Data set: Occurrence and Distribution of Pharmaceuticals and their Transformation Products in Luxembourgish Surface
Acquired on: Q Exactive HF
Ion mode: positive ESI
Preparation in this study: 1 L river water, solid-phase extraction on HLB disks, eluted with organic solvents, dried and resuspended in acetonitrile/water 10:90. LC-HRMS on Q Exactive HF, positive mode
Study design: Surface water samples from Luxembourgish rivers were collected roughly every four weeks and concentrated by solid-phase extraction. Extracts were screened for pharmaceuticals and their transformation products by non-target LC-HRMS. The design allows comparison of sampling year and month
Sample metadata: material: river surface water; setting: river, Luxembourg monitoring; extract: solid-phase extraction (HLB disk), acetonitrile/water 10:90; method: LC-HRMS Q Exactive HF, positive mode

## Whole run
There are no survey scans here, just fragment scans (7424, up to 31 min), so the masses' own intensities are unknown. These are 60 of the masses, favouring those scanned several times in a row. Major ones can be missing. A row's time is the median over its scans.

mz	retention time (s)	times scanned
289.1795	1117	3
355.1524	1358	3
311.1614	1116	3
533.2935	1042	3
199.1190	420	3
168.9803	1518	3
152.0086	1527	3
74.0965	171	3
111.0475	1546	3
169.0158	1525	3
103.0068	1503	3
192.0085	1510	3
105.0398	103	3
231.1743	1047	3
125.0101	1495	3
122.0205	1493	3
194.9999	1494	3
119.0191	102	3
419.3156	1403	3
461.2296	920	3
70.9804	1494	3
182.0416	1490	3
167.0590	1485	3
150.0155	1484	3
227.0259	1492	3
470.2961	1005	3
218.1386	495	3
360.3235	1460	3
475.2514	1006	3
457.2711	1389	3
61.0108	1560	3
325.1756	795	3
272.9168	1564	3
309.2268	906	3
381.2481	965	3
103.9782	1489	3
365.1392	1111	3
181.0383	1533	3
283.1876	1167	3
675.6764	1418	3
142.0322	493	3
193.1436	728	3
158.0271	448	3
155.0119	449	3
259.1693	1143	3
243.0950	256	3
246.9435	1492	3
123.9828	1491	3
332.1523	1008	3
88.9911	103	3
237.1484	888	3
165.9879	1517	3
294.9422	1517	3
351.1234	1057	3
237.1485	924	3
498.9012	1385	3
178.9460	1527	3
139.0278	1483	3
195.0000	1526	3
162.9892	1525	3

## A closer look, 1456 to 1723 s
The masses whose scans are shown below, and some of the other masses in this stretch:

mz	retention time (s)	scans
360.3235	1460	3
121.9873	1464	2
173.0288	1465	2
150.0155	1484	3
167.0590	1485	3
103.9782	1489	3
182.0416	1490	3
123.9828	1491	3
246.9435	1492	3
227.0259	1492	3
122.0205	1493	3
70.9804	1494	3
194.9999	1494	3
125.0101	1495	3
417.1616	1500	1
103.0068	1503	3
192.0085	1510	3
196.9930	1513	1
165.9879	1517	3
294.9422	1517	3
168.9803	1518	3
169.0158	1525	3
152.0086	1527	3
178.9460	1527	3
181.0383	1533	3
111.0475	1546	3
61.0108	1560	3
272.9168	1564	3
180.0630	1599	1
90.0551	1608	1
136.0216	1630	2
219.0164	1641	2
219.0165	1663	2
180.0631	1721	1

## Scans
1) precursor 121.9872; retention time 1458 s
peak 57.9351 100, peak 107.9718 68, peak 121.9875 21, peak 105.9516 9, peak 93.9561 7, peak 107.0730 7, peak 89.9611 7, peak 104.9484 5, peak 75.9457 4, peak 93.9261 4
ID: Likely inorganic or metal-containing ion.

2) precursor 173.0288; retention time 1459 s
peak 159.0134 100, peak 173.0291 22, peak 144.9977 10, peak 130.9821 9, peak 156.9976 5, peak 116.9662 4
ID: Likely magnesium adduct ion: MgC4H6N4ONa+. A better scan would help confirm this.

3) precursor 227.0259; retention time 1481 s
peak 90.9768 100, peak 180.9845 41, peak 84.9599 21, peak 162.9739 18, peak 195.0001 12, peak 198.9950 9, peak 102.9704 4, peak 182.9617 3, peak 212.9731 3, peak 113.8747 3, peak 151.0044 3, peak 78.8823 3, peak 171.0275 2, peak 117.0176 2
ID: Likely inorganic or metal-containing ion.

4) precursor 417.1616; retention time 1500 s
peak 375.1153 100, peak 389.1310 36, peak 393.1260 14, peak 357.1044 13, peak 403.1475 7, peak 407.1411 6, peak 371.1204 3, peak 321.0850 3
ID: Precursor loses C2H4 to 389.1310, C3H6 to 375.1153. Ranked ion formulas (unconfirmed): C16H25N4O9+, score 0.15.

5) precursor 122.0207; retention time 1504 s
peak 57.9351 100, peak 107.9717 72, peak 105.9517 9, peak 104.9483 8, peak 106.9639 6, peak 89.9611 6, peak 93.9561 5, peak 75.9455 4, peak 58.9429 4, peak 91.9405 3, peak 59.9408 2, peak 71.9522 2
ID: Likely inorganic or metal-containing ion.

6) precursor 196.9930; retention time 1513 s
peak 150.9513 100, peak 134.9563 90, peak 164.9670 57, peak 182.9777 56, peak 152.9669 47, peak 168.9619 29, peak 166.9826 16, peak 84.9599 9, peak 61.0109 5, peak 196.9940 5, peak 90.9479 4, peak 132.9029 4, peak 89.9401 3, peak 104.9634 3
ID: Likely inorganic or metal-containing ion.

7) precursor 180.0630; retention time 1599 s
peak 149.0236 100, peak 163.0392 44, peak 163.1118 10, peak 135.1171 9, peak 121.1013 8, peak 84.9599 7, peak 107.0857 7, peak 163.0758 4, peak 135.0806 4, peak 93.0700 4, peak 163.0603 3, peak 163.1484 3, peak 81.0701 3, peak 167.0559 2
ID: Ion formula probably C7H11NNaO3+. Another ion of the same compound would help confirm this. Much of the strong signal is not assigned to this ion.

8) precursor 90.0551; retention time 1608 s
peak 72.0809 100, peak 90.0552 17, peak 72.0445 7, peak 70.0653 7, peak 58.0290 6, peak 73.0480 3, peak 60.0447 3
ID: Ion formula probably C3H8NO2+. Much of the strong signal is not assigned to this ion.

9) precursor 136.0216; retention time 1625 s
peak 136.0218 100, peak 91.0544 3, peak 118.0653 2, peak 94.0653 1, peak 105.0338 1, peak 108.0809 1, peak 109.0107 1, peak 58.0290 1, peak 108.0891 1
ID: Ion formula probably C7H6NS+.

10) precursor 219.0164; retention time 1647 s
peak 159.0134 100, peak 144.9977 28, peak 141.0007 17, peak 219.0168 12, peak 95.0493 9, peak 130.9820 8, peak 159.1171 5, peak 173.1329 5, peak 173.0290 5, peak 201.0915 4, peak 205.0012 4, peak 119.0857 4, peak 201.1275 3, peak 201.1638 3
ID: Not annotated.

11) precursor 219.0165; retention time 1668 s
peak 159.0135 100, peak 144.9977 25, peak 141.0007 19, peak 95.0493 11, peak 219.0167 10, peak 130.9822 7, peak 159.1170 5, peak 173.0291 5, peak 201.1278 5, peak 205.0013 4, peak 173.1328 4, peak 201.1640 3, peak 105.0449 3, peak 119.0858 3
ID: Not annotated.

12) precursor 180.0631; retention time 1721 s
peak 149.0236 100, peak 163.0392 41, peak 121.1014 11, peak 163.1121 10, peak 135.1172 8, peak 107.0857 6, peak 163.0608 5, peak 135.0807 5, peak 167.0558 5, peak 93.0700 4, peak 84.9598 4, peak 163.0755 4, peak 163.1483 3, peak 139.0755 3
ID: Ion formula probably C7H11NNaO3+. Another ion of the same compound would help confirm this. Much of the strong signal is not assigned to this ion.

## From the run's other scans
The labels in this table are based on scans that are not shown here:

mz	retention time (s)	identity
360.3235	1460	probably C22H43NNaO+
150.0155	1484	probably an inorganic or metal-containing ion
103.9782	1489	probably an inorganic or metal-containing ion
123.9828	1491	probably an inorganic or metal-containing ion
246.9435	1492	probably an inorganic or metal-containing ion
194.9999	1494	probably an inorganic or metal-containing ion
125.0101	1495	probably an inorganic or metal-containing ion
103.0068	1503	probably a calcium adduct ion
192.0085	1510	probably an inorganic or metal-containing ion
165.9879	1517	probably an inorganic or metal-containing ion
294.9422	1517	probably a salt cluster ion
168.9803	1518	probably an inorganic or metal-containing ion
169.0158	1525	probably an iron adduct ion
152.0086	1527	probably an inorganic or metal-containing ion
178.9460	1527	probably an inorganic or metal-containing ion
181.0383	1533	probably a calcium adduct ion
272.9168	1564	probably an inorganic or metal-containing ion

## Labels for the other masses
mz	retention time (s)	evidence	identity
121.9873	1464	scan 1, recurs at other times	probably an inorganic or metal-containing ion (perhaps background, or a peak's tail)
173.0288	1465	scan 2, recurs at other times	probably a magnesium adduct ion (perhaps background, or a peak's tail)
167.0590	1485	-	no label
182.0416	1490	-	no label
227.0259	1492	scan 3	probably an inorganic or metal-containing ion
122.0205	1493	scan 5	probably an inorganic or metal-containing ion
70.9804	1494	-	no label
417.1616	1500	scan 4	no label
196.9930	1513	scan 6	probably an inorganic or metal-containing ion
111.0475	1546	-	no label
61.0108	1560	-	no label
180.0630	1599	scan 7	tentatively C7H11NNaO3+ (the spectrum may be mixed)
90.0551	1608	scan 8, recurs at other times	tentatively C3H8NO2+ (the spectrum may be mixed) (perhaps background, or a peak's tail)
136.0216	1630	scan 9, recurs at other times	tentatively C7H6NS+ (perhaps background, or a peak's tail)
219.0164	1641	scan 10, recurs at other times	no label (perhaps background, or a peak's tail)
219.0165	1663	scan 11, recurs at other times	no label (perhaps background, or a peak's tail)
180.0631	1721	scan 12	tentatively C7H11NNaO3+ (the spectrum may be mixed)